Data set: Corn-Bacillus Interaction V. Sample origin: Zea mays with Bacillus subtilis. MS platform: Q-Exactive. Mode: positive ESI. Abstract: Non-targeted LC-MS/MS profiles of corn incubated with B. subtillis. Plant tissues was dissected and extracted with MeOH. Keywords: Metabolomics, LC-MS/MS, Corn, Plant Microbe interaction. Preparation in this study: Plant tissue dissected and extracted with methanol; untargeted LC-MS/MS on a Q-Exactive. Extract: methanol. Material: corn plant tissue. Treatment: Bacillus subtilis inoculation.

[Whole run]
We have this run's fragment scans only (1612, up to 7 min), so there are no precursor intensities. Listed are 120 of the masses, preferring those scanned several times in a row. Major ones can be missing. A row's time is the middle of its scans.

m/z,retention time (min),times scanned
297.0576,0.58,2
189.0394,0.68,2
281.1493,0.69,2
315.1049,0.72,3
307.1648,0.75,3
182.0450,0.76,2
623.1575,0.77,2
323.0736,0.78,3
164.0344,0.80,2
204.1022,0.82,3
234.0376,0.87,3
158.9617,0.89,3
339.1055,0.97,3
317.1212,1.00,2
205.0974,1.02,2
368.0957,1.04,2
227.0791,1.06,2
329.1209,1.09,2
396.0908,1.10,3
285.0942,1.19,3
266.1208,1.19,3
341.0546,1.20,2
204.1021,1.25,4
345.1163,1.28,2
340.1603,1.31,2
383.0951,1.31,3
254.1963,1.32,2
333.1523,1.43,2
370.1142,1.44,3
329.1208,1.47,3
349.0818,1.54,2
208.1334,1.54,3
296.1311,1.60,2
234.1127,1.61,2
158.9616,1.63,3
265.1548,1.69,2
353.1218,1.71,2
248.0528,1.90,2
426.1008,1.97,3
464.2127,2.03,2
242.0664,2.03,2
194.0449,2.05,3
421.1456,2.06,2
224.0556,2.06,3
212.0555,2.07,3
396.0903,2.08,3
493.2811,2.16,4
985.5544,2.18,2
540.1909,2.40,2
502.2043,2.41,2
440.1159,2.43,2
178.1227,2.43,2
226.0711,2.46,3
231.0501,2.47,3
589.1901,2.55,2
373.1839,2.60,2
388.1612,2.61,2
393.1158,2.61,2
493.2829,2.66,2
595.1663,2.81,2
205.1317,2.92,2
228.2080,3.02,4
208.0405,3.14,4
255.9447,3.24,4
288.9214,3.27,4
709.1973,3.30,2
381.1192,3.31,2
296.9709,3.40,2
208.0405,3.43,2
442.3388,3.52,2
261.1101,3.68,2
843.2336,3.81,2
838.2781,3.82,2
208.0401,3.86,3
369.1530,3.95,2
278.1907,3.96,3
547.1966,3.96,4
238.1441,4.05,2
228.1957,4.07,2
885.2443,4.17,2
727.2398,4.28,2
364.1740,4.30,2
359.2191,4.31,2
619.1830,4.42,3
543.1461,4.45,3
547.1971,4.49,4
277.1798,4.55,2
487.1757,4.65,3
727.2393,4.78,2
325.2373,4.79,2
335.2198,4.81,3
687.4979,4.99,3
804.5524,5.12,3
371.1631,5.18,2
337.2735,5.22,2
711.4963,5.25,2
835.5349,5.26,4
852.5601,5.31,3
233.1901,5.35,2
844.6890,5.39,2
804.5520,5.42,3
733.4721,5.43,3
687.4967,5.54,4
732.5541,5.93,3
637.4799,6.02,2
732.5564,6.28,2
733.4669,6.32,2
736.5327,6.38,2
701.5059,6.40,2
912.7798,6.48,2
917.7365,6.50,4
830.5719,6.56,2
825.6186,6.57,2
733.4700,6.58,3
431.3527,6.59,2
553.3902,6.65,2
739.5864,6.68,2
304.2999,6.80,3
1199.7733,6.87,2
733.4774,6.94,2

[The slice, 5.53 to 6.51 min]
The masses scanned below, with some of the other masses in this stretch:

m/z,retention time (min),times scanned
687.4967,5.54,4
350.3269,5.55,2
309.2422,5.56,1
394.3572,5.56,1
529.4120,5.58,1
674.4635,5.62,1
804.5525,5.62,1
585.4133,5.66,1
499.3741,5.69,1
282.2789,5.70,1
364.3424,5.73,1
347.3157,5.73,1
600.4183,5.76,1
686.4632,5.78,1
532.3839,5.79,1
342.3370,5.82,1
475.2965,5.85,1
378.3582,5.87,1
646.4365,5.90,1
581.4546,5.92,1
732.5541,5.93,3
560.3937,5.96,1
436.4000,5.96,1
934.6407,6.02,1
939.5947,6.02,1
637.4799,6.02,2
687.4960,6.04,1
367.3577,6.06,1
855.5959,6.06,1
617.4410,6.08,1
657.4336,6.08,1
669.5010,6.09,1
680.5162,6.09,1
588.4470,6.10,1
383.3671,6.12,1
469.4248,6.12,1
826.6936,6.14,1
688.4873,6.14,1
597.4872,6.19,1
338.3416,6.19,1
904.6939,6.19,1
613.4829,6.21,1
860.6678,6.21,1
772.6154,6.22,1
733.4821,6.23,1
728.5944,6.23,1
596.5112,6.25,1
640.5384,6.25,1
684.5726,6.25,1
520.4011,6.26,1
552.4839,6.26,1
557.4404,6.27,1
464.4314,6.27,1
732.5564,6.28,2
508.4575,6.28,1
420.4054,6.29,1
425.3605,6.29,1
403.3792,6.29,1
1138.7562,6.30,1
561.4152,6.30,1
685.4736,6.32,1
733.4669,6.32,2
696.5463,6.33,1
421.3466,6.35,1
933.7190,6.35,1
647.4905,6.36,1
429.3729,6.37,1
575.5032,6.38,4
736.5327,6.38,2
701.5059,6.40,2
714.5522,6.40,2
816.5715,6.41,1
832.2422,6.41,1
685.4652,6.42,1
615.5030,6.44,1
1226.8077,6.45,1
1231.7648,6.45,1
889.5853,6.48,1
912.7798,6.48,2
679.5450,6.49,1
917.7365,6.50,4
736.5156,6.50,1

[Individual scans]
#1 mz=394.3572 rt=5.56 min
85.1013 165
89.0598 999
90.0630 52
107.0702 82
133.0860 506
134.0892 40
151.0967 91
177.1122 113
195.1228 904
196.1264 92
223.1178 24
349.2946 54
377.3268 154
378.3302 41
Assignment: By mass alone: 107.0702 C4H11O3+, 89.0598 C4H9O2+, 85.1013 C6H13+. Possible markers: 89.0598 (polyethylene glycol unit). No confident formula. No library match.

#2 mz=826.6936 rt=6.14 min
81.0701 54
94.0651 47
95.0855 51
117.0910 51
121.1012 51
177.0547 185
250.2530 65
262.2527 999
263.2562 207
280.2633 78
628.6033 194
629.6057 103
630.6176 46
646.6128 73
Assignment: By mass alone: 121.1012 C9H13+, 95.0855 C7H11+, 81.0701 C6H9+. No confident formula. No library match.

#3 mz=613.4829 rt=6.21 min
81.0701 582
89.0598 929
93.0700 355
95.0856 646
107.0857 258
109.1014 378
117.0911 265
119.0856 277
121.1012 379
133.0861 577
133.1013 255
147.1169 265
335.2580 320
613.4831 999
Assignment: Ion C39H65O5+, likely [M+H]+ of C39H64O5; structure open. Class: Glycerolipids.
Peaks:
613.4831 precursor
335.2580 C21H35O3+
147.1169 C11H15+
133.1013 C10H13+
121.1012 C9H13+
119.0856 C9H11+
117.0911 C6H13O2+
109.1014 C8H13+
107.0857 C8H11+
95.0856 C7H11+
93.0700 C7H9+
81.0701 C6H9+

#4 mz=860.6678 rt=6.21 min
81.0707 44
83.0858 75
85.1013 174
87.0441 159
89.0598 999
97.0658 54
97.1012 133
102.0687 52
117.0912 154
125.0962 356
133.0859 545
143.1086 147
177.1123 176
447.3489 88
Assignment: Tentatively CCCCCCCCCCCCCCCCCCOCCOCCOCCOCCOCCOCCOCCOCCOCCOCCOCCOCCOCCO or a related isomer (C44H90O14, [M+NH4]+). Class: Organooxygen compounds.
Peaks:
447.3489 C28H47O4+
177.1123 C8H17O4+
133.0859 C6H13O3+
125.0962 C8H13O+
117.0912 C6H13O2+
97.1012 C7H13+
97.0658 C6H9O+
89.0598 C4H9O2+
87.0441 C4H7O2+
85.1013 C6H13+
83.0858 C6H11+
81.0707 C6H9+

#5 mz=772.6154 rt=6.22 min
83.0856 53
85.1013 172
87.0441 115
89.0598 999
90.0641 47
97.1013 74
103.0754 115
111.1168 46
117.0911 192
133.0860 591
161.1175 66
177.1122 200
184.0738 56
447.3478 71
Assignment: Tentatively CCCCCCCCCCCCCCCCCCOCCOCCOCCOCCOCCOCCOCCOCCOCCOCCOCCO or a related isomer (C40H82O12, [M+NH4]+). Class: Organooxygen compounds.
Peaks:
177.1122 C8H17O4+
161.1175 C8H17O3+
133.0860 C6H13O3+
117.0911 C6H13O2+
111.1168 C8H15+
103.0754 C5H11O2+
97.1013 C7H13+
89.0598 C4H9O2+
87.0441 C4H7O2+
85.1013 C6H13+
83.0856 C6H11+

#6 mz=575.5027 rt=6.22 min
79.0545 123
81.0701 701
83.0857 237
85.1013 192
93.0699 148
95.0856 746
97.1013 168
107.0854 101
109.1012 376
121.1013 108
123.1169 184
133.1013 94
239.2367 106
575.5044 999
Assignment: Best ion formula, uncertain: C37H67O4+. This spectrum alone may not be enough to confirm it.
Peaks:
575.5044 precursor
239.2367 C16H31O+
133.1013 C10H13+
123.1169 C9H15+
121.1013 C9H13+
109.1012 C8H13+
107.0854 C8H11+
97.1013 C7H13+
95.0856 C7H11+
93.0699 C7H9+
85.1013 C6H13+
83.0857 C6H11+
81.0701 C6H9+
79.0545 C6H7+

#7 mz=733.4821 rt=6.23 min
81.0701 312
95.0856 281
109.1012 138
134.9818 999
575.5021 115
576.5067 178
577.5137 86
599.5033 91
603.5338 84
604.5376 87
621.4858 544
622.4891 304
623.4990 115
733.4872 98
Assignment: Tentatively CCCCCC=CCC=CCCCCCCCC(=O)OCC(COP(=O)(O)OC)OC(=O)CCCCCCCC=CCC=CCCCCC or a related isomer (C40H71O8P, [M+Na]+). A better scan would help confirm this.
Peaks:
623.4990 C39H68NaO4+ (CH3O4P lost)
603.5338 C39H71O4+ (CNaO4P lost)
134.9818 CH5NaO4P+
109.1012 C8H13+
95.0856 C7H11+
81.0701 C6H9+

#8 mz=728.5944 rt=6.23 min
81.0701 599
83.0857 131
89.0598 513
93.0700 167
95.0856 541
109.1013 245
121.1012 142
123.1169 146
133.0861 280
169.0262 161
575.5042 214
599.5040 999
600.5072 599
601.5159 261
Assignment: By mass alone: 123.1169 C9H15+, 121.1012 C9H13+, 109.1013 C8H13+, 95.0856 C7H11+, 93.0700 C7H9+, 89.0598 C4H9O2+, 83.0857 C6H11+, 81.0701 C6H9+. Possible markers: 89.0598 (polyethylene glycol unit). No confident formula. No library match.

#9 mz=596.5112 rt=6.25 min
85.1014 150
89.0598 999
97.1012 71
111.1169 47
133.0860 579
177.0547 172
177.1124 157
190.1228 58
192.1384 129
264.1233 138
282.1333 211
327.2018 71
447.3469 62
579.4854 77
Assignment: Tentatively CCCCCCCCCCCCCCCCCCOCCOCCOCCOCCOCCOCCOCCO or a related isomer (C32H66O8, [M+NH4]+). Class: Organooxygen compounds.
Peaks:
579.4854 C32H67O8+ (NH3 lost)
327.2018 C14H31O8+
192.1384 C12H18NO+
190.1228 C12H16NO+
111.1169 C8H15+
97.1012 C7H13+
85.1014 C6H13+

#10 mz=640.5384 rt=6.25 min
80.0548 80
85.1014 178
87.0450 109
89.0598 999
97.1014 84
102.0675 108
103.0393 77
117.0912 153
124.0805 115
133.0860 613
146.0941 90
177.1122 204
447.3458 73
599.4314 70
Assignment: Tentatively CCCCCCCCCCCCCCCCCCOCCOCCOCCOCCOCCOCCOCCOCCO or a related isomer (C34H70O9, [M+NH4]+). Class: Organooxygen compounds.
Peaks:
117.0912 C6H13O2+
103.0393 C4H7O3+
97.1014 C7H13+
87.0450 C4H7O2+
85.1014 C6H13+

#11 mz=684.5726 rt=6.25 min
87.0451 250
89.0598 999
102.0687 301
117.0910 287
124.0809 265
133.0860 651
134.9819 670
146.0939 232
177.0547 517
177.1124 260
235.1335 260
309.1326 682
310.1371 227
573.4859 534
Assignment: By mass alone: 89.0598 C4H9O2+, 87.0451 C4H7O2+. Possible markers: 89.0598 (polyethylene glycol unit). No confident formula. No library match.

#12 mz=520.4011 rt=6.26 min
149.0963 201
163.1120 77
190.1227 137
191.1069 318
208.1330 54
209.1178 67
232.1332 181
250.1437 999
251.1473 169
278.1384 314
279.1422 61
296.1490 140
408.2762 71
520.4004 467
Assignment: Tentative formulas, best first: C31H54NO5+, score 0.74. If C31H54NO5+: assigned ions: 408.2762 C23H38NO5+, 296.1490 C15H22NO5+, 278.1384 C15H20NO4+, 250.1437 C14H20NO3+, 232.1332 C14H18NO2+, 209.1178 C12H17O3+, 208.1330 C12H18NO2+, 191.1069 C12H15O2+, 190.1227 C12H16NO+, 163.1120 C11H15O+, 149.0963 C10H13O+. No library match.

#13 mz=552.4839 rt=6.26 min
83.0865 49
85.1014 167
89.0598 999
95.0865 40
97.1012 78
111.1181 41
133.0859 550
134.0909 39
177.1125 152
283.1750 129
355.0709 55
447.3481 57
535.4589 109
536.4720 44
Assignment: Tentatively CCCCCCCCCCCCCCCCCCOCCOCCOCCOCCOCCOCCO or a related isomer (C30H62O7, [M+NH4]+). Class: Organooxygen compounds.
Peaks:
535.4589 C30H63O7+ (NH3 lost)
283.1750 C12H27O7+
97.1012 C7H13+
95.0865 C7H11+
85.1014 C6H13+
83.0865 C6H11+

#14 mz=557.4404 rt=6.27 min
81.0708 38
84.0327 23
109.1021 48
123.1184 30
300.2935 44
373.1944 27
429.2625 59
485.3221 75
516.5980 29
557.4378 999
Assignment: Appears at about the same time as scan 13, and the two masses fit one molecule, C30H62O7, as [M+NH4]+ there and [M+Na]+ here. The ion is then C30H62NaO7+.

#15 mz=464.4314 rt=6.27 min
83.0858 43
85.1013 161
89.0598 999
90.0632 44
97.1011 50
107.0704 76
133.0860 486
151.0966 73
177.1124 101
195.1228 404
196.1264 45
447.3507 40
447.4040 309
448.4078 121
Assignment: Tentatively 2-[2-[2-(2-octadecoxyethoxy)ethoxy]ethoxy]ethanol, CCCCCCCCCCCCCCCCCCOCCOCCOCCOCCO or a related isomer (C26H54O5, [M+NH4]+). Class: Organooxygen compounds.
Peaks:
447.4040 C26H55O5+ (NH3 lost)
195.1228 C8H19O5+
151.0966 C6H15O4+
107.0704 C4H11O3+
97.1011 C7H13+
85.1013 C6H13+
83.0858 C6H11+

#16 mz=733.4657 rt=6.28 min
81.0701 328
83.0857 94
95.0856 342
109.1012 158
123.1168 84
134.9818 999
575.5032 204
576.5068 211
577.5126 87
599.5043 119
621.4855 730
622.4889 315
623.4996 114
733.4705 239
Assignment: By mass alone: 123.1168 C9H15+, 109.1012 C8H13+, 95.0856 C7H11+, 83.0857 C6H11+, 81.0701 C6H9+. No confident formula. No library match.

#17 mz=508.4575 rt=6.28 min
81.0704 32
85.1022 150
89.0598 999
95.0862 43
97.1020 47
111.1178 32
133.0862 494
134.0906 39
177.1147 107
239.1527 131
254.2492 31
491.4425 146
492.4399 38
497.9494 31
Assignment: Tentatively 2-[2-[2-[2-(2-octadecoxyethoxy)ethoxy]ethoxy]ethoxy]ethanol, CCCCCCCCCCCCCCCCCCOCCOCCOCCOCCOCCO or a related isomer (C28H58O6, [M+NH4]+). Class: Organooxygen compounds.
Peaks:
97.1020 C7H13+
95.0862 C7H11+
85.1022 C6H13+

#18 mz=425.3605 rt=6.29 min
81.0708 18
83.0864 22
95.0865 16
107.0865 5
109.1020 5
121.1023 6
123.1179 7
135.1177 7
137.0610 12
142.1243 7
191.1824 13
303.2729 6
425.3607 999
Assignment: By mass alone: 135.1177 C10H15+, 109.1020 C8H13+, 107.0865 C8H11+, 95.0865 C7H11+, 83.0864 C6H11+, 81.0708 C6H9+. No confident formula. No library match.

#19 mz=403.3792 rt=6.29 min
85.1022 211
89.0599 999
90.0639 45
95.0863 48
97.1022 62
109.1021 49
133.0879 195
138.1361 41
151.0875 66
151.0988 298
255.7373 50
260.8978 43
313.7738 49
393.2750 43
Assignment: Ion C24H51O4+, likely [M+H]+ of C24H50O4; structure open. Class: Organooxygen compounds. A better scan would help confirm this.
Possible structures for C24H50O4 [M+H]+ (probability):
2-[2-(2-octadecoxyethoxy)ethoxy]ethanol, CCCCCCCCCCCCCCCCCCOCCOCCOCCO (0.44)
none of these (0.56)
Peaks:
109.1021 C8H13+
97.1022 C7H13+
95.0863 C7H11+
85.1022 C6H13+

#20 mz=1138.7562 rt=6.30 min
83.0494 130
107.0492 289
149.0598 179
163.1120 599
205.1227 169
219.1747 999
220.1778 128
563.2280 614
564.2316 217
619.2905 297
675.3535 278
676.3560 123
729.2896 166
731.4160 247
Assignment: Best ion formula, uncertain: C69H104NO12+.
Possible structures for C69H100O12 [M+NH4]+ (probability):
CC(C)(C)c1cc(CCC(=O)OC(OC(=O)CCc2cc(C(C)(C)C)c(O)c(C(C)(C)C)c2)(OC(=O)CCc2cc(C(C)(C)C)c(O)c(C(C)(C)C)c2)OC(=O)CCc2cc(C(C)(C)C)c(O)c(C(C)(C)C)c2)cc(C(C)(C)C)c1O (0.11)
CC(C)(C)c1cc(CCC(=O)OCC(COC(=O)CCc2cc(C(C)(C)C)c(O)c(C(C)(C)C)c2)(COC(=O)CCc2cc(C(C)(C)C)c(O)c(C(C)(C)C)c2)COC(=O)CCc2cc(C(C)(C)C)c(O)c(C(C)(C)C)c2)ccc1O (0.09)
none of these (0.80)
Peaks:
731.4160 C44H59O9+
729.2896 C41H45O12+
675.3535 C40H51O9+
219.1747 C15H23O+
205.1227 C13H17O2+
163.1120 C11H15O+
149.0598 C9H9O2+
107.0492 C7H7O+
83.0494 C5H7O+

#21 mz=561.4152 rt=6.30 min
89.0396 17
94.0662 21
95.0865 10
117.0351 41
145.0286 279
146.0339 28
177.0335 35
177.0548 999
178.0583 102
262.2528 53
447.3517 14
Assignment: Best ion formula, uncertain: C34H57O6+. Class: Cinnamic acids and derivatives.
Peaks:
177.0548 C10H9O3+
145.0286 C9H5O2+

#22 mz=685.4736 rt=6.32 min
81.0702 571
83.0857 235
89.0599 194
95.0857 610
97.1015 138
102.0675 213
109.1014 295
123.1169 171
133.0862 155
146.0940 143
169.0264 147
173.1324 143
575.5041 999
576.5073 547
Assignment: By mass alone: 173.1324 C13H17+, 133.0862 C6H13O3+, 123.1169 C9H15+, 109.1014 C8H13+, 97.1015 C7H13+, 95.0857 C7H11+, 89.0599 C4H9O2+, 83.0857 C6H11+, 81.0702 C6H9+. Possible markers: 133.0862 (polyethylene glycol unit), 89.0599 (polyethylene glycol unit). No confident formula. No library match.

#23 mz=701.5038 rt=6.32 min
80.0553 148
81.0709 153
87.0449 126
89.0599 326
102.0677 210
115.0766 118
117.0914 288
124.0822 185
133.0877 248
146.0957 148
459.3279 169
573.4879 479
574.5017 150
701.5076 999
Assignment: By mass alone: 146.0957 C10H12N+, 117.0914 C6H13O2+, 89.0599 C4H9O2+, 87.0449 C4H7O2+, 81.0709 C6H9+. Possible markers: 89.0599 (polyethylene glycol unit). No confident formula. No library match.

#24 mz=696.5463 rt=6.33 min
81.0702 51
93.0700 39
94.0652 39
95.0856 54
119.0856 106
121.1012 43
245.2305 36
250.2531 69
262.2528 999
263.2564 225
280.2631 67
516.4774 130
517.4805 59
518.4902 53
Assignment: Tentatively the lipid HexCer 34:3;O2 (C40H73NO8, [M+H]+).
Peaks:
518.4902 C34H64NO2+ (C6H10O6 lost)
516.4774 C34H62NO2+ (C6H12O6 lost)
280.2631 C18H34NO+
262.2528 C18H32N+
250.2531 C17H32N+
121.1012 C9H13+
119.0856 C9H11+
95.0856 C7H11+
81.0702 C6H9+

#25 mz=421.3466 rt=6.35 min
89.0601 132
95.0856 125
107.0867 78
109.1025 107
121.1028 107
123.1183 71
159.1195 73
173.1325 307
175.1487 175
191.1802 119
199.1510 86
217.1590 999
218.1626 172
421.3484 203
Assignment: Tentative formulas, best first: C30H45O+, score 0.72. If C30H45O+: peaks explained: 217.1590 C15H21O+, 191.1802 C14H23+, 175.1487 C13H19+, 173.1325 C13H17+, 95.0856 C7H11+. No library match.

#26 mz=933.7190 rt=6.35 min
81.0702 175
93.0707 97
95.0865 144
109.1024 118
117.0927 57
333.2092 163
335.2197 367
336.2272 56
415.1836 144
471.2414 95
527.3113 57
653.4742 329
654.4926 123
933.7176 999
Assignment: Best ion formula, uncertain: C57H98NaO8+.
Peaks:
933.7176 precursor
335.2197 C18H32NaO4+
95.0865 C7H11+
93.0707 C7H9+
81.0702 C6H9+

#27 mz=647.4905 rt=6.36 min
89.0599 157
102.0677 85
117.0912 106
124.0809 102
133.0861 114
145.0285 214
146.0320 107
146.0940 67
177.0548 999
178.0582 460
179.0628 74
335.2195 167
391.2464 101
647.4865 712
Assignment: Best ion formula, uncertain: C37H68NaO7+. A better scan would help confirm this.
Peaks:
647.4865 precursor
391.2464 C21H36NaO5+
335.2195 C18H32NaO4+
177.0548 C10H9O3+
145.0285 C9H5O2+
117.0912 C6H13O2+

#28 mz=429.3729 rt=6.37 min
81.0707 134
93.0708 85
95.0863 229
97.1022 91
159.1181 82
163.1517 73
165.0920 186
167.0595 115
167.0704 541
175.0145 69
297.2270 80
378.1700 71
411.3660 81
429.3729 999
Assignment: Best ion formula, uncertain: C29H49O2+.

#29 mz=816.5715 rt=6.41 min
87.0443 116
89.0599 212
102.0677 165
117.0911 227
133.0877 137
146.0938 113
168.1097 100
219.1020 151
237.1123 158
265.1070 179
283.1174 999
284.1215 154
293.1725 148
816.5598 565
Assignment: By mass alone: 89.0599 C4H9O2+, 87.0443 C4H7O2+. Possible markers: 89.0599 (polyethylene glycol unit). No confident formula. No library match.

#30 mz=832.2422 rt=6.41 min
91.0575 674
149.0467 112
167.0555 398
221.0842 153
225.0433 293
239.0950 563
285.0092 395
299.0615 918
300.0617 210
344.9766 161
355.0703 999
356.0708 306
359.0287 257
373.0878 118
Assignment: Likely siloxane background ion.

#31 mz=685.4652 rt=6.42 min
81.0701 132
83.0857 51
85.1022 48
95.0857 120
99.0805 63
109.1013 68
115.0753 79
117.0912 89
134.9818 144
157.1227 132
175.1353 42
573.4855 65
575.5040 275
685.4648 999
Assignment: Best ion formula, uncertain: C41H65O8+. Another ion of the same compound would help confirm this.
Peaks:
685.4648 precursor
157.1227 C9H17O2+
117.0912 C6H13O2+
115.0753 C6H11O2+
109.1013 C8H13+
99.0805 C6H11O+
95.0857 C7H11+
85.1022 C6H13+
83.0857 C6H11+
81.0701 C6H9+

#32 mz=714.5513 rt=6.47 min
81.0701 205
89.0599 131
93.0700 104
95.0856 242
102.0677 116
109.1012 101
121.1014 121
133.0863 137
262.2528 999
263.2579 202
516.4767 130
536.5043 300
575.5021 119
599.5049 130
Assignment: Tentatively the lipid HexCer 34:2;O3 (C40H75NO9, [M+H]+).
Peaks:
599.5049 C39H67O4+
575.5021 C37H67O4+ (C3H9NO5 lost)
536.5043 C34H66NO3+ (C6H10O6 lost)
516.4767 C34H62NO2+ (C6H14O7 lost)
262.2528 C18H32N+
121.1014 C9H13+
109.1012 C8H13+
95.0856 C7H11+
93.0700 C7H9+
81.0701 C6H9+

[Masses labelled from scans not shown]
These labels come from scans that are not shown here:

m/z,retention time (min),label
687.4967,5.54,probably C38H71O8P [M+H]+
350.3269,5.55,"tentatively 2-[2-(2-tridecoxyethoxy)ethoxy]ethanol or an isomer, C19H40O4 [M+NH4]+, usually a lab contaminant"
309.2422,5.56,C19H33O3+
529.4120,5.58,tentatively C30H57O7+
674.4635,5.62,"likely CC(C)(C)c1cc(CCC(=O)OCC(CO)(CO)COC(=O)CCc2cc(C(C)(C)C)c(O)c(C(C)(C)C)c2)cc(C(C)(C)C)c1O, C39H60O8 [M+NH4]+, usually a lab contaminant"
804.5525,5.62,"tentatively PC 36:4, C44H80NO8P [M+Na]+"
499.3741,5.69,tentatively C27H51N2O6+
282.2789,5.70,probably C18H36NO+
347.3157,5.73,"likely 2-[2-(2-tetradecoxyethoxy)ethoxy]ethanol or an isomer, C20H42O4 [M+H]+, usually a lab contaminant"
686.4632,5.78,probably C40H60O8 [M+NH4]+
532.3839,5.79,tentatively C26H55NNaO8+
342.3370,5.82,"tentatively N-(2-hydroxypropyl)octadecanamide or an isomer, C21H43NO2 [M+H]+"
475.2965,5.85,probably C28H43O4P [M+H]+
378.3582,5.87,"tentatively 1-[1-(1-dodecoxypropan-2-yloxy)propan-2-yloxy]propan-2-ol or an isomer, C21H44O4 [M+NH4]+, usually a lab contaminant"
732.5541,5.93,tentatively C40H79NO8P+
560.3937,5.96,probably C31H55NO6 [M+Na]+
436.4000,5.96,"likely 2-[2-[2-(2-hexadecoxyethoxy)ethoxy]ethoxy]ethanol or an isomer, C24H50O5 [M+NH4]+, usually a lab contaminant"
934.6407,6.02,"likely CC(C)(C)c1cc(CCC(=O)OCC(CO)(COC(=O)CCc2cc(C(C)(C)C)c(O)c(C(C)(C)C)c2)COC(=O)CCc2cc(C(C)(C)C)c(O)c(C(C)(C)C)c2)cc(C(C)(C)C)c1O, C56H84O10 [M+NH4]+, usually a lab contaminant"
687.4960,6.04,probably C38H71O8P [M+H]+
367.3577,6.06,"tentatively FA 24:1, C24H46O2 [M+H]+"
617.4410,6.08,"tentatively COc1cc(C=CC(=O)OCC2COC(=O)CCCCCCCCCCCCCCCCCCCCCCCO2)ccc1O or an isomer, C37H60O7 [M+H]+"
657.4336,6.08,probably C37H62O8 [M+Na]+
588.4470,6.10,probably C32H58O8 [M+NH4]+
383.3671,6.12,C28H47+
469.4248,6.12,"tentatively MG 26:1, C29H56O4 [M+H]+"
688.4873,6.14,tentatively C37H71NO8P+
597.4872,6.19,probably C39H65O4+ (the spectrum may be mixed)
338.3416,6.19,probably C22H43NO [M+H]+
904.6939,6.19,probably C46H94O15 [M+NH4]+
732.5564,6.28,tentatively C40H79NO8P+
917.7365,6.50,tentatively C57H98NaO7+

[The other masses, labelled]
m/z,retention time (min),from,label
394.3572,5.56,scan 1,not assigned
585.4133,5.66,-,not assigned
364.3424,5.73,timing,"probably [M+NH4]+ of the molecule that gives 347.3157 (likely 2-[2-(2-tetradecoxyethoxy)ethoxy]ethanol or an isomer), usually a lab contaminant"
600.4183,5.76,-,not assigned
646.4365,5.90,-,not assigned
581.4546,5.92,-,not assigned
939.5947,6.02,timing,"probably [M+Na]+ of the molecule that gives 934.6407 (C56H84O10), usually a lab contaminant"
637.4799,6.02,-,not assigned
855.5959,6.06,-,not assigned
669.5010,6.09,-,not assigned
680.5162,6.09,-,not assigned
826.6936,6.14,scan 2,not assigned
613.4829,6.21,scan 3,probably C39H64O5 [M+H]+
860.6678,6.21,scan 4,"tentatively CCCCCCCCCCCCCCCCCCOCCOCCOCCOCCOCCOCCOCCOCCOCCOCCOCCOCCOCCO or an isomer, C44H90O14 [M+NH4]+, usually a lab contaminant"
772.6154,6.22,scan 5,"tentatively CCCCCCCCCCCCCCCCCCOCCOCCOCCOCCOCCOCCOCCOCCOCCOCCOCCO or an isomer, C40H82O12 [M+NH4]+, usually a lab contaminant"
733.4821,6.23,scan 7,"tentatively CCCCCC=CCC=CCCCCCCCC(=O)OCC(COP(=O)(O)OC)OC(=O)CCCCCCCC=CCC=CCCCCC or an isomer, C40H71O8P [M+Na]+"
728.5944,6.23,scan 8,not assigned
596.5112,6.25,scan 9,"tentatively CCCCCCCCCCCCCCCCCCOCCOCCOCCOCCOCCOCCOCCO or an isomer, C32H66O8 [M+NH4]+, usually a lab contaminant"
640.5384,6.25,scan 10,"tentatively CCCCCCCCCCCCCCCCCCOCCOCCOCCOCCOCCOCCOCCOCCO or an isomer, C34H70O9 [M+NH4]+, usually a lab contaminant"
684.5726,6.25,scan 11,not assigned
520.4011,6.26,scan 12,not assigned
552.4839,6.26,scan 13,"tentatively CCCCCCCCCCCCCCCCCCOCCOCCOCCOCCOCCOCCO or an isomer, C30H62O7 [M+NH4]+, usually a lab contaminant"
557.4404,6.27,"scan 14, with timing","probably [M+Na]+ of the molecule that gives 552.4839 (tentatively CCCCCCCCCCCCCCCCCCOCCOCCOCCOCCOCCOCCO or an isomer), usually a lab contaminant"
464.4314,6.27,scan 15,"tentatively 2-[2-[2-(2-octadecoxyethoxy)ethoxy]ethoxy]ethanol or an isomer, C26H54O5 [M+NH4]+, usually a lab contaminant"
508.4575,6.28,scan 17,"tentatively 2-[2-[2-[2-(2-octadecoxyethoxy)ethoxy]ethoxy]ethoxy]ethanol or an isomer, C28H58O6 [M+NH4]+, usually a lab contaminant"
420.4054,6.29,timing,probably [M+NH4]+ of the molecule that gives 403.3792 (C24H50O4)
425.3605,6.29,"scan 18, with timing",probably [M+Na]+ of the molecule that gives 403.3792 (C24H50O4)
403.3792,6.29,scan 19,probably C24H50O4 [M+H]+
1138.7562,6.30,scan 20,tentatively C69H104NO12+
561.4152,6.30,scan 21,tentatively C34H57O6+
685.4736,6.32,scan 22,not assigned
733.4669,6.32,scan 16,not assigned
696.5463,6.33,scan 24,"tentatively HexCer 34:3;O2, C40H73NO8 [M+H]+"
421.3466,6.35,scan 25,not assigned
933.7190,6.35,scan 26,tentatively C57H98NaO8+
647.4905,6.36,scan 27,tentatively C37H68NaO7+
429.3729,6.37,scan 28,tentatively C29H49O2+
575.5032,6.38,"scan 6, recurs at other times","tentatively C37H67O4+ (perhaps background, or a peak's tail)"
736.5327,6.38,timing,probably [M+Na]+ of the molecule that gives 714.5522 (tentatively HexCer 34:2;O3)
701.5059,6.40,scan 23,not assigned
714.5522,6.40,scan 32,"tentatively HexCer 34:2;O3, C40H75NO9 [M+H]+"
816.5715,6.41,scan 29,not assigned
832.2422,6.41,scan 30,probably a siloxane background ion
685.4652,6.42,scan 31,tentatively C41H65O8+
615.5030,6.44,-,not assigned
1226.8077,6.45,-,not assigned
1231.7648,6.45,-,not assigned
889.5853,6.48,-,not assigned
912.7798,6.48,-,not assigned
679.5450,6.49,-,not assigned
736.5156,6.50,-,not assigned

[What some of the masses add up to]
- At 5.73 min, 2 masses probably come from one molecule, likely 2-[2-(2-tetradecoxyethoxy)ethoxy]ethanol or an isomer (C20H42O4), usually a lab contaminant: 347.3157 [M+H]+ and 364.3424 [M+NH4]+.
- At 6.02 min, 2 masses probably come from one molecule, likely CC(C)(C)c1cc(CCC(=O)OCC(CO)(COC(=O)CCc2cc(C(C)(C)C)c(O)c(C(C)(C)C)c2)COC(=O)CCc2cc(C(C)(C)C)c(O)c(C(C)(C)C)c2)cc(C(C)(C)C)c1O (C56H84O10), usually a lab contaminant: 934.6407 [M+NH4]+ and 939.5947 [M+Na]+.
- At 6.26 min, 2 masses probably come from one molecule, tentatively CCCCCCCCCCCCCCCCCCOCCOCCOCCOCCOCCOCCO or an isomer (C30H62O7), usually a lab contaminant: 552.4839 [M+NH4]+ and 557.4404 [M+Na]+.
- At 6.29 min, 3 masses probably come from one molecule, C24H50O4: 403.3792 [M+H]+, 425.3605 [M+Na]+ and 420.4054 [M+NH4]+.
- At 6.40 min, 2 masses probably come from one molecule, tentatively HexCer 34:2;O3 (C40H75NO9): 714.5522 [M+H]+ and 736.5327 [M+Na]+.